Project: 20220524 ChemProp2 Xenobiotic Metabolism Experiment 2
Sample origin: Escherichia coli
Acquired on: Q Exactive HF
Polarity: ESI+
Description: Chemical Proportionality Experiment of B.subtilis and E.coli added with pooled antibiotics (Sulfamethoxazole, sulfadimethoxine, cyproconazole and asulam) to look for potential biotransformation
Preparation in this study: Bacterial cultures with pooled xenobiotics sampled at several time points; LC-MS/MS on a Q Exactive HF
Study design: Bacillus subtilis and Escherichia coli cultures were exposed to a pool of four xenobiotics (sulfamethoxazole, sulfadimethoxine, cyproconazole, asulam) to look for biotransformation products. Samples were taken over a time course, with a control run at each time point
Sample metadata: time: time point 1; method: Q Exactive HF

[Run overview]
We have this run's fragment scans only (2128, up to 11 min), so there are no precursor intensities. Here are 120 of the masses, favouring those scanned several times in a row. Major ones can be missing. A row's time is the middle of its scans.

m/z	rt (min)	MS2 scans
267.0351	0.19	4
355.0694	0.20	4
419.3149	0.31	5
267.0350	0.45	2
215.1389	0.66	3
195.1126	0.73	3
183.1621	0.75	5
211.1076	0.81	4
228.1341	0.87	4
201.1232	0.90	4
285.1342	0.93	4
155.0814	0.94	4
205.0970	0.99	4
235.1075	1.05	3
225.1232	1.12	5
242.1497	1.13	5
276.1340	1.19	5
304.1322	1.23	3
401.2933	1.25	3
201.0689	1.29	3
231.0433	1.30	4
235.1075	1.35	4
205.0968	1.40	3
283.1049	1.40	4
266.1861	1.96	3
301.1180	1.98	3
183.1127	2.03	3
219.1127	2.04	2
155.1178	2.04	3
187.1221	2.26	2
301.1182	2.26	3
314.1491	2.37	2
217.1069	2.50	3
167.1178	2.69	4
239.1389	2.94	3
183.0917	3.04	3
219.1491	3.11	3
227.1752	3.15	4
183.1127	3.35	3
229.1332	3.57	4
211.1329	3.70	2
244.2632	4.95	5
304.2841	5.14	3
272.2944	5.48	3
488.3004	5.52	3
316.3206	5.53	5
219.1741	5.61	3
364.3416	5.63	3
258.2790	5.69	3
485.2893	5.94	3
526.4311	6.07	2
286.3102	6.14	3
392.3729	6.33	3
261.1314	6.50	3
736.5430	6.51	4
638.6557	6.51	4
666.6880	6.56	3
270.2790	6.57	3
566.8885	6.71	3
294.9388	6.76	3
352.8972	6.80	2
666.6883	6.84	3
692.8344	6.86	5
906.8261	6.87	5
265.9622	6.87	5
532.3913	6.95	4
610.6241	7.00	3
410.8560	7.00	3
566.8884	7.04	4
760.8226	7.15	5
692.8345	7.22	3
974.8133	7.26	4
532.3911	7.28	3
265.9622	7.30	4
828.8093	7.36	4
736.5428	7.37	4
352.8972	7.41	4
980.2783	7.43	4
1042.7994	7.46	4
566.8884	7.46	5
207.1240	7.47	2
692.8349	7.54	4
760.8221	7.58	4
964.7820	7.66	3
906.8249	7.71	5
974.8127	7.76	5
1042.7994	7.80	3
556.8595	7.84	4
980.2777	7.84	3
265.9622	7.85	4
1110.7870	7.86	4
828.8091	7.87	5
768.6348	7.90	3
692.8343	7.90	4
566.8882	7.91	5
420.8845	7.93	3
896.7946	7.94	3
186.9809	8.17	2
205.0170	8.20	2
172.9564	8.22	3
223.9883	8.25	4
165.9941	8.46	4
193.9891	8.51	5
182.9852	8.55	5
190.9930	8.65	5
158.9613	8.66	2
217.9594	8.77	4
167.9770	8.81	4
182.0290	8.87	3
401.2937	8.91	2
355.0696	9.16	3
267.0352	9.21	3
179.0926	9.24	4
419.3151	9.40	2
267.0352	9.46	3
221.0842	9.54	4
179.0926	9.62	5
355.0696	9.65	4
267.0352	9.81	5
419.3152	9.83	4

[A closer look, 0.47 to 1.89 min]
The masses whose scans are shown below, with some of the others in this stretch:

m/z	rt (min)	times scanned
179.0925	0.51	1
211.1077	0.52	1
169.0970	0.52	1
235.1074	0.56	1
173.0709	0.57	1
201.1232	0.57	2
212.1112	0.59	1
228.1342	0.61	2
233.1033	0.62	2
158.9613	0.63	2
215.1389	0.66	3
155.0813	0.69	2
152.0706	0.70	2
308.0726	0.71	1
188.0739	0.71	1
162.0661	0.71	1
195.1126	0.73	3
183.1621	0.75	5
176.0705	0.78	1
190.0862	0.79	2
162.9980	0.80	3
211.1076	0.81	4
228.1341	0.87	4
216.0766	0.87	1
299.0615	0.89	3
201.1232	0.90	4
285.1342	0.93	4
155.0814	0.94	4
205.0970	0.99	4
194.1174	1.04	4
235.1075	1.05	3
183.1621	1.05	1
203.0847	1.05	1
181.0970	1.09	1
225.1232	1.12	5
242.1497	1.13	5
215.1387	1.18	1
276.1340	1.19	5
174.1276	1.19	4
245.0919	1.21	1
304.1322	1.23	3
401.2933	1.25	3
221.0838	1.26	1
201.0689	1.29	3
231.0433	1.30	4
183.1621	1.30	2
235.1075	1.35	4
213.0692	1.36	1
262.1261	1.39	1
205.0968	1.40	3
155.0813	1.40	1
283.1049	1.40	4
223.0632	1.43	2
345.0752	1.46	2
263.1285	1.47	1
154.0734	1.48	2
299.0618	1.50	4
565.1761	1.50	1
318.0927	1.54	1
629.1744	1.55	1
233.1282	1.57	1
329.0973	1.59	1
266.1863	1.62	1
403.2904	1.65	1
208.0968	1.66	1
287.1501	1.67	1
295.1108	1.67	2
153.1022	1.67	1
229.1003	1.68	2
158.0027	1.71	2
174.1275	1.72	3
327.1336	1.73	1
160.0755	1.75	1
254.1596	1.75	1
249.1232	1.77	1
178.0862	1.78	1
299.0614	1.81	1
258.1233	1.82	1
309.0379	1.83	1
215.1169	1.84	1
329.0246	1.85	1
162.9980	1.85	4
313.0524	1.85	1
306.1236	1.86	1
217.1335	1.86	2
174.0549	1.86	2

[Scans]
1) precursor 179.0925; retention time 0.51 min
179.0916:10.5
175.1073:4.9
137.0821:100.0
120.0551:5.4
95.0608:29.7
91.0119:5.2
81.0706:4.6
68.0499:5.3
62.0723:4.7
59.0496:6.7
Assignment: Likely formula C8H10N4O ([M+H]+, ion C8H11N4O+).
Assigned peaks: 59.0496 = C3H7O+; 68.0499 = C4H6N+; 81.0706 = C6H9+ loss of C2H2N4O; 95.0608 = C5H7N2+ loss of C3H4N2O; 120.0551 = C6H6N3+ loss of C2H5NO; 137.0821 = C6H9N4+ loss of C2H2O; 179.0916 = precursor

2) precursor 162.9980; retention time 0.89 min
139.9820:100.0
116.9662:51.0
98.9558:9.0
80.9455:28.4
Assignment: Reads as inorganic or metal-containing ion.

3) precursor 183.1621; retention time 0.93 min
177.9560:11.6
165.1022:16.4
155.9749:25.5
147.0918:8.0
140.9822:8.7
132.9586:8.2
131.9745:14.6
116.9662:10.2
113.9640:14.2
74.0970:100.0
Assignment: Formula: undetermined. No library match.

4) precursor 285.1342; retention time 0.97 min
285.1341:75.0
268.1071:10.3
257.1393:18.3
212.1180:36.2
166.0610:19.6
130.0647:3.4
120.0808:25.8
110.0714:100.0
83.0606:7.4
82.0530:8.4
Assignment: [M+H]+ of C15H16N4O2; probably CYCLO(-HIS-PHE), O=C1NC(Cc2cnc[nH]2)C(=O)NC1Cc1ccccc1 or a near isomer. Likely class: Carboxylic acids and derivatives.
Assigned peaks: 83.0606 = C4H7N2+; 110.0714 = C5H8N3+; 120.0808 = C8H10N+; 166.0610 = C7H8N3O2+; 212.1180 = C13H14N3+ loss of C2H3NO2; 257.1393 = C14H17N4O+ loss of CO; 285.1341 = precursor

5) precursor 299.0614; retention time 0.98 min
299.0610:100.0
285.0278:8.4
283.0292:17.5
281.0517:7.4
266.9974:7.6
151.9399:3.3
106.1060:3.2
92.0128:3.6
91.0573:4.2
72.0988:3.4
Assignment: Reads as metal adduct ion.

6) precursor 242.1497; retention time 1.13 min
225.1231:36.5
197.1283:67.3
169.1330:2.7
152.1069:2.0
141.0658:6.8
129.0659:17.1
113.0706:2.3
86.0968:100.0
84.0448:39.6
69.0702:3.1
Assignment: Tentatively CC(C)CC1NC(=O)C(CCC(N)=O)NC1=O or a related isomer (C11H19N3O3, [M+H]+). Likely class: Carboxylic acids and derivatives.
Assigned peaks: 84.0448 = C4H6NO+; 86.0968 = C5H12N+; 129.0659 = C5H9N2O2+; 141.0658 = C6H9N2O2+; 197.1283 = C10H17N2O2+ loss of CH3NO; 225.1231 = C11H17N2O3+ loss of NH3

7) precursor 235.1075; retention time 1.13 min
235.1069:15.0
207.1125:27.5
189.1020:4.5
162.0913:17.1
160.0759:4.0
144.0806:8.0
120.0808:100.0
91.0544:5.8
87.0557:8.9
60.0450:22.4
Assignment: Tentatively CYCLO(-PHE-SER), O=C1NC(Cc2ccccc2)C(=O)NC1CO or a related isomer (C12H14N2O3, [M+H]+). Likely class: Carboxylic acids and derivatives.
Assigned peaks: 60.0450 = C2H6NO+; 87.0557 = C3H7N2O+; 91.0544 = C7H7+; 120.0808 = C8H10N+; 144.0806 = C10H10N+ loss of C2H5NO3; 162.0913 = C10H12NO+ loss of C2H3NO2; 189.1020 = C11H13N2O+ loss of CH2O2; 207.1125 = C11H15N2O2+ loss of CO; 235.1069 = precursor

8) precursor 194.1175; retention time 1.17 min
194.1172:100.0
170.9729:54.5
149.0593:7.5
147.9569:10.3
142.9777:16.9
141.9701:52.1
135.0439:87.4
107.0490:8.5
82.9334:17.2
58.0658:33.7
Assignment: Ion formula C11H16NO2+; adduct and structure open. A better scan would help confirm this.

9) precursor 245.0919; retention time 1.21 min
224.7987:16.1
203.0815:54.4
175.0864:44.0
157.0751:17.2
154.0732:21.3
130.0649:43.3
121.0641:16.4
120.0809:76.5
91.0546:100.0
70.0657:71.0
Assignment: Best ion formula, uncertain: C13H13N2O3+. May be an in-source fragment.
Assigned peaks: 70.0657 = C4H8N+; 91.0546 = C7H7+; 120.0809 = C8H10N+; 121.0641 = C8H9O+; 130.0649 = C9H8N+; 154.0732 = C7H10N2O2+•; 175.0864 = C10H11N2O+ loss of C3H2O2; 203.0815 = C11H11N2O2+ loss of C2H2O

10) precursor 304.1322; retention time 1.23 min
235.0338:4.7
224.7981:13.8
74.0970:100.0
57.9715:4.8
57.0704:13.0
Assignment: Best ion formula, uncertain: C12H22N3O4S+. A better scan would help confirm this.
Candidates for C12H18N2O4S [M+NH4]+, with the chance of each: 4-Hydroxytolbutamide, CCCCNC(=O)NS(=O)(=O)c1ccc(CO)cc1: 0.20; none of these: 0.80
Assigned peaks: 57.0704 = C4H9+; 74.0970 = C4H12N+

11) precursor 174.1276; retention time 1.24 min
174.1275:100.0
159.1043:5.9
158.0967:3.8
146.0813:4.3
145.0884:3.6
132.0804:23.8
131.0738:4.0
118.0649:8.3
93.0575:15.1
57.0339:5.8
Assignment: [M+H]+ of C12H15N; best candidate, uncertain: 2,2,4-Trimethyl-1,2-dihydroquinoline, CC1=CC(C)(C)Nc2ccccc21.
Candidates for C12H15N [M+H]+, with the chance of each: 2,2,4-Trimethyl-1,2-dihydroquinoline, CC1=CC(C)(C)Nc2ccccc21: 0.50; none of these: 0.50
Assigned peaks: 93.0575 = C6H7N+•; 118.0649 = C8H8N+ loss of C4H8; 131.0738 = C9H9N+•; 132.0804 = C9H10N+ loss of C3H6; 145.0884 = C10H11N+•; 158.0967 = C11H12N+ loss of CH4; 159.1043 = C11H13N+•; 174.1275 = precursor

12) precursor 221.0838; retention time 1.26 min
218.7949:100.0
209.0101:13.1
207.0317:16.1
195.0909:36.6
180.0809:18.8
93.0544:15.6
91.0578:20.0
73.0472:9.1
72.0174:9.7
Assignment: Reads as metal adduct ion. A better scan would help confirm this.

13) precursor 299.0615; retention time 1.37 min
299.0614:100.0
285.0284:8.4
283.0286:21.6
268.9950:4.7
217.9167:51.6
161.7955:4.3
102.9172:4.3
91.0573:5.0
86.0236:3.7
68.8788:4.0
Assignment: Reads as metal adduct ion. A better scan would help confirm this.

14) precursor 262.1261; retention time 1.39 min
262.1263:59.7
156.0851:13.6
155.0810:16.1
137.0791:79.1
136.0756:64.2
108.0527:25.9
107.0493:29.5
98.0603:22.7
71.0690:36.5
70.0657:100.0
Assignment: [M+H]+ of C14H16N2O3; probably cyclo(tyrosyl-prolyl), O=C1NC(Cc2ccc(O)cc2)C(=O)N2CCCC12 or a near isomer. Likely class: Carboxylic acids and derivatives. What was isolated is the M+1 isotope of that ion.

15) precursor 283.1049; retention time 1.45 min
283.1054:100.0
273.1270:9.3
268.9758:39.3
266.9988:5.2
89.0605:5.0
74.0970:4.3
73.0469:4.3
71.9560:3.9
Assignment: Best ion formula, uncertain: C14H16N2NaO3+. This ion alone may not settle the call.

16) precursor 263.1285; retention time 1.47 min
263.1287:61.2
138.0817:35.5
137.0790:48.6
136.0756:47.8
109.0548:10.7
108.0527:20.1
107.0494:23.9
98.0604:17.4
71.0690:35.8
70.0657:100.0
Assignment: Fragments with one fitting formula: 107.0494 C7H7O+, 98.0604 C5H8NO+. Formula: undetermined. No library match.

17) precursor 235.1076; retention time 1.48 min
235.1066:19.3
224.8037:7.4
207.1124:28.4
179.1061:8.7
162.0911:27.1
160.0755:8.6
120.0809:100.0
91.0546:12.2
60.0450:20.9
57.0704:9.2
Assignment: Tentatively CYCLO(-PHE-SER), O=C1NC(Cc2ccccc2)C(=O)NC1CO or a related isomer (C12H14N2O3, [M+H]+). Likely class: Carboxylic acids and derivatives.
Assigned peaks: 57.0704 = C4H9+; 60.0450 = C2H6NO+; 91.0546 = C7H7+; 120.0809 = C8H10N+; 160.0755 = C10H10NO+ loss of C2H5NO2; 162.0911 = C10H12NO+ loss of C2H3NO2; 179.1061 = C11H15O2+ loss of CN2O; 207.1124 = C11H15N2O2+ loss of CO; 235.1066 = precursor

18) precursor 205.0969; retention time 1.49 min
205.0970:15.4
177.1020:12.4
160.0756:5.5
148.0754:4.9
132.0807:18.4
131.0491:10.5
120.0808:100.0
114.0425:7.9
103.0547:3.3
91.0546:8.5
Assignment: Tentatively O=C1CNC(=O)C(Cc2ccccc2)N1 or a related isomer (C11H12N2O2, [M+H]+). Likely class: Carboxylic acids and derivatives.
Assigned peaks: 91.0546 = C7H7+; 120.0808 = C8H10N+ loss of C3H3NO2; 131.0491 = C9H7O+ loss of C2H6N2O; 132.0807 = C9H10N+ loss of C2H3NO2; 148.0754 = C9H10NO+ loss of C2H3NO; 160.0756 = C10H10NO+ loss of CH3NO; 177.1020 = C10H13N2O+ loss of CO; 205.0970 = precursor

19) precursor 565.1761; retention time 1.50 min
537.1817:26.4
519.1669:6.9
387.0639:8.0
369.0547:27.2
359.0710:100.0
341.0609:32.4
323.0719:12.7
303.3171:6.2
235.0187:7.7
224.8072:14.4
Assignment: Losses from the precursor: CO to 537.1817. Ranked ion formulas (unconfirmed): C30H31Cl2N4O3+, score 0.16. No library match.

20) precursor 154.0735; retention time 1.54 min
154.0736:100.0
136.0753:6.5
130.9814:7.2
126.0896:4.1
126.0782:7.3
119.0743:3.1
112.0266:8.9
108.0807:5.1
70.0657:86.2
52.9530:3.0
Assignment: Losses from the precursor: C3H6 to 112.0266. Fragments with one fitting formula: 108.0807 C7H10N+. Formula: undetermined. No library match.

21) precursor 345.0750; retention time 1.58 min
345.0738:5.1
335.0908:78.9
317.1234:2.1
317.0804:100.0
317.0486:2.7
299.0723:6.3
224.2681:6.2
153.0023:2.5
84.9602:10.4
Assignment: Best ion formula, uncertain: C21H13O5+.
Assigned peaks: 317.0804 = C20H13O4+ loss of CO; 345.0738 = precursor

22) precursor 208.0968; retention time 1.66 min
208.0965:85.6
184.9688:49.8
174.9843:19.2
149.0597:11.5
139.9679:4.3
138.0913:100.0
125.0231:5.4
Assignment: Likely formula C11H13NO3 ([M+H]+, ion C11H14NO3+). A better scan would help confirm this.
Assigned peaks: 125.0231 = C6H5O3+ loss of C5H9N; 138.0913 = C8H12NO+ loss of C3H2O2; 149.0597 = C9H9O2+ loss of C2H5NO; 208.0965 = precursor

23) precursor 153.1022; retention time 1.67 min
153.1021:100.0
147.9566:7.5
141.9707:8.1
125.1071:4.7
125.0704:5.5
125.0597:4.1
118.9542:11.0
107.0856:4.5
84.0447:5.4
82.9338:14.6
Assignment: Best ion formula, uncertain: C8H13N2O+. A better scan would help confirm this.

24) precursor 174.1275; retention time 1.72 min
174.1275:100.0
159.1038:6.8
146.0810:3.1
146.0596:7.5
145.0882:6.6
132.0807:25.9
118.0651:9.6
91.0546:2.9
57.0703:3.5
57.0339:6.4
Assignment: Likely 2,2,4-Trimethyl-1,2-dihydroquinoline, CC1=CC(C)(C)Nc2ccccc21 (C12H15N, [M+H]+).
Candidates for C12H15N [M+H]+, with the chance of each: 2,2,4-Trimethyl-1,2-dihydroquinoline, CC1=CC(C)(C)Nc2ccccc21: 0.76; none of these: 0.24
Assigned peaks: 57.0703 = C4H9+; 91.0546 = C7H7+ loss of C5H9N; 118.0651 = C8H8N+ loss of C4H8; 132.0807 = C9H10N+ loss of C3H6; 145.0882 = C10H11N+•; 159.1038 = C11H13N+•; 174.1275 = precursor

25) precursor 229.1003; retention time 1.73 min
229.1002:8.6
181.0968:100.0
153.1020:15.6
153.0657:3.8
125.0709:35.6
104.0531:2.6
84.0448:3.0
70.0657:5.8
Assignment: Tentatively cyclo(methionylpropyl), CSCCC1NC(=O)C2CCCN2C1=O or a related isomer (C10H16N2O2S, [M+H]+).
Assigned peaks: 70.0657 = C4H8N+; 125.0709 = C6H9N2O+; 153.1020 = C8H13N2O+ loss of C2H4OS; 181.0968 = C9H13N2O2+ loss of CH4S; 229.1002 = precursor

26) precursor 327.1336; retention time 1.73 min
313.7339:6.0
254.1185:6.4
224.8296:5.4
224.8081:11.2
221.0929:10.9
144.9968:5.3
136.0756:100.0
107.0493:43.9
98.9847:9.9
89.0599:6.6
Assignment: [M+H]+ of C18H18N2O4; probably O=C1NC(Cc2ccc(O)cc2)C(=O)NC1Cc1ccc(O)cc1 or a near isomer. Likely class: Carboxylic acids and derivatives.
Assigned peaks: 107.0493 = C7H7O+; 136.0756 = C8H10NO+; 221.0929 = C11H13N2O3+; 254.1185 = C16H16NO2+ loss of C2H3NO2

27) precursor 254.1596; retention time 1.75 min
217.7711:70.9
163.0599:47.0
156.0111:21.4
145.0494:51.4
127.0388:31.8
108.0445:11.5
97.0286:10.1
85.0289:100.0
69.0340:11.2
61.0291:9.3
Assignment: Fragments with one fitting formula: 69.0340 C4H5O+. Formula: undetermined. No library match.

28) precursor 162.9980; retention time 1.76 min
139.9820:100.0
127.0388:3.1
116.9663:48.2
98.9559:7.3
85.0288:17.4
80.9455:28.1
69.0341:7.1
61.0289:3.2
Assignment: Reads as inorganic or metal-containing ion. A better scan would help confirm this.

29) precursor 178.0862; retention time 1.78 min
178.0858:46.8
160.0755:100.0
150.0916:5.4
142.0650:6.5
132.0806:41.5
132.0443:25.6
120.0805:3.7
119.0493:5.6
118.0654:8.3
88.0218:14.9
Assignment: Likely formula C10H11NO2 ([M+H]+, ion C10H12NO2+).
Candidates for C10H11NO2 [M+H]+, with the chance of each: 3-(2-hydroxyethyl)-1,3-dihydroindol-2-one, O=C1Nc2ccccc2C1CCO: 0.09; 3-hydroxy-1,3,4,5-tetrahydro-1-benzazepin-2-one, O=C1Nc2ccccc2CCC1O: 0.08; 3a-Hydroxyfuroindoline, OC12CCOC1Nc1ccccc12: 0.04; CC1c2ccccc2NC(=O)C1O (in silico): 0.03; none of these: 0.76
Assigned peaks: 118.0654 = C8H8N+ loss of C2H4O2; 119.0493 = C8H7O+ loss of C2H5NO; 132.0443 = C8H6NO+ loss of C2H6O; 132.0806 = C9H10N+ loss of CH2O2; 142.0650 = C10H8N+ loss of 2 H2O; 150.0916 = C9H12NO+ loss of CO; 160.0755 = C10H10NO+ loss of H2O; 178.0858 = precursor

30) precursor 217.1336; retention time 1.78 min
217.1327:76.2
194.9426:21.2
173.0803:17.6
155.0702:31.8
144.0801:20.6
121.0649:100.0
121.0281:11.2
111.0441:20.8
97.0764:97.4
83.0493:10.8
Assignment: Ion formula C13H17N2O+; adduct and structure open. A better scan would help confirm this.
Assigned peaks: 83.0493 = C5H7O+; 97.0764 = C5H9N2+; 121.0649 = C8H9O+ loss of C5H8N2; 144.0801 = C10H10N+ loss of C3H7NO; 217.1327 = precursor

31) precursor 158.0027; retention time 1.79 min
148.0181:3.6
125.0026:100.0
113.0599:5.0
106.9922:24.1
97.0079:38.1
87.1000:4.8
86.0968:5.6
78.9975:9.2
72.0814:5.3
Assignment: Formula: undetermined. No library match.

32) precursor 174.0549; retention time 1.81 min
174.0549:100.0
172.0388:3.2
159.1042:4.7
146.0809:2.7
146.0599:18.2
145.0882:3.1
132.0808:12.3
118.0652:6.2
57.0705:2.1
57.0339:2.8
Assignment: Best ion formula, uncertain: C10H8NO2+.

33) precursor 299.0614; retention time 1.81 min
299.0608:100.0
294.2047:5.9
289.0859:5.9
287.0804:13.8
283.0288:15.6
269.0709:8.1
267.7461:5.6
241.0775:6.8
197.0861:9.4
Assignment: Reads as metal adduct ion. A better scan would help confirm this.

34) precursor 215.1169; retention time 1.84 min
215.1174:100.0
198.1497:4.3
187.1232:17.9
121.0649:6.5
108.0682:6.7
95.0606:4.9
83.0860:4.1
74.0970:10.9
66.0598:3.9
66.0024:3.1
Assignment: Likely formula C13H14N2O ([M+H]+, ion C13H15N2O+).
Assigned peaks: 83.0860 = C6H11+; 95.0606 = C5H7N2+; 108.0682 = C6H8N2+•; 121.0649 = C8H9O+ loss of C5H6N2; 187.1232 = C12H15N2+ loss of CO; 215.1174 = precursor

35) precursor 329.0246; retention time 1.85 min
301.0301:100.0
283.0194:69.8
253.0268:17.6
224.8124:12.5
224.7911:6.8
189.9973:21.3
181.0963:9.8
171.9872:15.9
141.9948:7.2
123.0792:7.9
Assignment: Losses from the precursor: CO to 301.0301, CH2O2 to 283.0194. Formula: undetermined. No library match.

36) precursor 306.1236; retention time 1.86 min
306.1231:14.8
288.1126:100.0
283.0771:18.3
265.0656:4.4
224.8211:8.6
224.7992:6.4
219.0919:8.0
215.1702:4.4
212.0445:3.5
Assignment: Losses from the precursor: H2O to 288.1126. Ranked ion formulas (unconfirmed): C18H16N3O2+, score 0.84. The first would be C18H15N3O2 as [M+H]+. If C18H16N3O2+: peaks explained: 288.1126 C18H14N3O+, 219.0919 C15H11N2+. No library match.

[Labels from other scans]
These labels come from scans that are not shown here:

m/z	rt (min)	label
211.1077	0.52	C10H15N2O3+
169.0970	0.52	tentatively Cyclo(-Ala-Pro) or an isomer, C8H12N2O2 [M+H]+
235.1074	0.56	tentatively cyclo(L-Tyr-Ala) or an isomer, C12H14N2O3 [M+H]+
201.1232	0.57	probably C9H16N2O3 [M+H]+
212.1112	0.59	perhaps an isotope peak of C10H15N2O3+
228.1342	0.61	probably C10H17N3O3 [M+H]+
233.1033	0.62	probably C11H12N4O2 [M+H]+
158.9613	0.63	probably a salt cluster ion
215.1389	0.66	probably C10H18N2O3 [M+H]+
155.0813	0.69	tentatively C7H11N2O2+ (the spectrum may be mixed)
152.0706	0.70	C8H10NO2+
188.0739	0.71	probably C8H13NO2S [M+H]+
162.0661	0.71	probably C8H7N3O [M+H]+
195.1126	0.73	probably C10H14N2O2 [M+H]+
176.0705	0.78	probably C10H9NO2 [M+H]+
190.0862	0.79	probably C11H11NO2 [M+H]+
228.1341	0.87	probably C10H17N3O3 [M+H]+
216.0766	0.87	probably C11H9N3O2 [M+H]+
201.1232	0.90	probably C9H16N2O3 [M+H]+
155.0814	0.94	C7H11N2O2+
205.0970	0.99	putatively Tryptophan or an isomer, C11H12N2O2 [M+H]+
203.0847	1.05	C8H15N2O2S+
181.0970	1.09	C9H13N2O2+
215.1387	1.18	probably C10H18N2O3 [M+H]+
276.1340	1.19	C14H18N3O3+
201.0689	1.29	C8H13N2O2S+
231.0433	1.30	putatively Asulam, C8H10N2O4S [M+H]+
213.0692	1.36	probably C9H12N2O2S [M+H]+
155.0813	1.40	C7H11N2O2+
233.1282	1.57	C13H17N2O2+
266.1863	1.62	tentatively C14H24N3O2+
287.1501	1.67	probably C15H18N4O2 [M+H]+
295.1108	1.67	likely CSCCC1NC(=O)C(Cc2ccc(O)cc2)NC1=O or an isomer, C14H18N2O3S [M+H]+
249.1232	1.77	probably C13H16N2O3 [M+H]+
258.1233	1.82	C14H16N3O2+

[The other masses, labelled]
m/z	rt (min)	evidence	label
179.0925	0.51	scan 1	probably C8H10N4O [M+H]+
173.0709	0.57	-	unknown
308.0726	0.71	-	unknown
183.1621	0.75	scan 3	unknown
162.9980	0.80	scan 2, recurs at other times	probably an inorganic or metal-containing ion (perhaps background, or a peak's tail)
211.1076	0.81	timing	probably [M+H-NH3]+ of the molecule that gives 228.1341 (C10H17N3O3)
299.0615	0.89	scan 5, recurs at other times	probably a metal adduct ion (perhaps background, or a peak's tail)
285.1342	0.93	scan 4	likely CYCLO(-HIS-PHE) or an isomer, C15H16N4O2 [M+H]+
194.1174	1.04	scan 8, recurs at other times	probably C11H16NO2+ (perhaps background, or a peak's tail)
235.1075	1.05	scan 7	tentatively CYCLO(-PHE-SER) or an isomer, C12H14N2O3 [M+H]+
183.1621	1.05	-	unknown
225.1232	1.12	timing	probably [M+H-NH3]+ of the molecule that gives 242.1497 (tentatively CC(C)CC1NC(=O)C(CCC(N)=O)NC1=O or an isomer)
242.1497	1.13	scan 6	tentatively CC(C)CC1NC(=O)C(CCC(N)=O)NC1=O or an isomer, C11H19N3O3 [M+H]+
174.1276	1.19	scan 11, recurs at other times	tentatively 2,2,4-Trimethyl-1,2-dihydroquinoline, C12H15N [M+H]+, usually a lab contaminant (perhaps background, or a peak's tail)
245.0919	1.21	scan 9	tentatively C13H13N2O3+
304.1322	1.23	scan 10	tentatively C12H22N3O4S+
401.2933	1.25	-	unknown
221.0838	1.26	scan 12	probably a metal adduct ion
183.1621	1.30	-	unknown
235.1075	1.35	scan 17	tentatively CYCLO(-PHE-SER) or an isomer, C12H14N2O3 [M+H]+
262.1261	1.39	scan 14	perhaps an isotope peak of C14H17N2O3+
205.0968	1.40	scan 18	tentatively O=C1CNC(=O)C(Cc2ccccc2)N1 or an isomer, C11H12N2O2 [M+H]+
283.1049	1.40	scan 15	tentatively C14H16N2NaO3+
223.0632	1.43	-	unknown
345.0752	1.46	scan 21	tentatively C21H13O5+
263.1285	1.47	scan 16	unknown
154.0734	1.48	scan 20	unknown
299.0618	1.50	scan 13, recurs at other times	probably a metal adduct ion (perhaps background, or a peak's tail)
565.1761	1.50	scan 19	unknown
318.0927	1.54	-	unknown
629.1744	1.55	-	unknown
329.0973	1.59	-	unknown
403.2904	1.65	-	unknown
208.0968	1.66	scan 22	probably C11H13NO3 [M+H]+
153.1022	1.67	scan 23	tentatively C8H13N2O+
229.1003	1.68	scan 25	tentatively cyclo(methionylpropyl) or an isomer, C10H16N2O2S [M+H]+
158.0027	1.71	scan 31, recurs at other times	unknown (perhaps background, or a peak's tail)
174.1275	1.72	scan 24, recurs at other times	likely 2,2,4-Trimethyl-1,2-dihydroquinoline, C12H15N [M+H]+, usually a lab contaminant (perhaps background, or a peak's tail)
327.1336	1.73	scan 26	likely O=C1NC(Cc2ccc(O)cc2)C(=O)NC1Cc1ccc(O)cc1 or an isomer, C18H18N2O4 [M+H]+
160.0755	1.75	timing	probably [M+H-H2O]+ of the molecule that gives 178.0862 (C10H11NO2)
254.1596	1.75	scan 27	unknown
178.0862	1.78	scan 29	probably C10H11NO2 [M+H]+
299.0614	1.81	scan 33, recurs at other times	probably a metal adduct ion (perhaps background, or a peak's tail)
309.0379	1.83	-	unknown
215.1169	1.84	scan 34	probably C13H14N2O [M+H]+
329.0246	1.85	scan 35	unknown
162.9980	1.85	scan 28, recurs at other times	probably an inorganic or metal-containing ion (perhaps background, or a peak's tail)
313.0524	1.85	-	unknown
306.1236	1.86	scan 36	unknown
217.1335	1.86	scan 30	probably C13H17N2O+
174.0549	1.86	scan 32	tentatively C10H8NO2+

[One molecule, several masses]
- At 0.87 min, 2 masses probably come from one molecule, C10H17N3O3: 228.1341 [M+H]+ and 211.1076 [M+H-NH3]+.
- At 1.13 min, 2 masses probably come from one molecule, tentatively CC(C)CC1NC(=O)C(CCC(N)=O)NC1=O or an isomer (C11H19N3O3): 242.1497 [M+H]+ and 225.1232 [M+H-NH3]+.
- At 1.78 min, 2 masses probably come from one molecule, C10H11NO2: 178.0862 [M+H]+ and 160.0755 [M+H-H2O]+.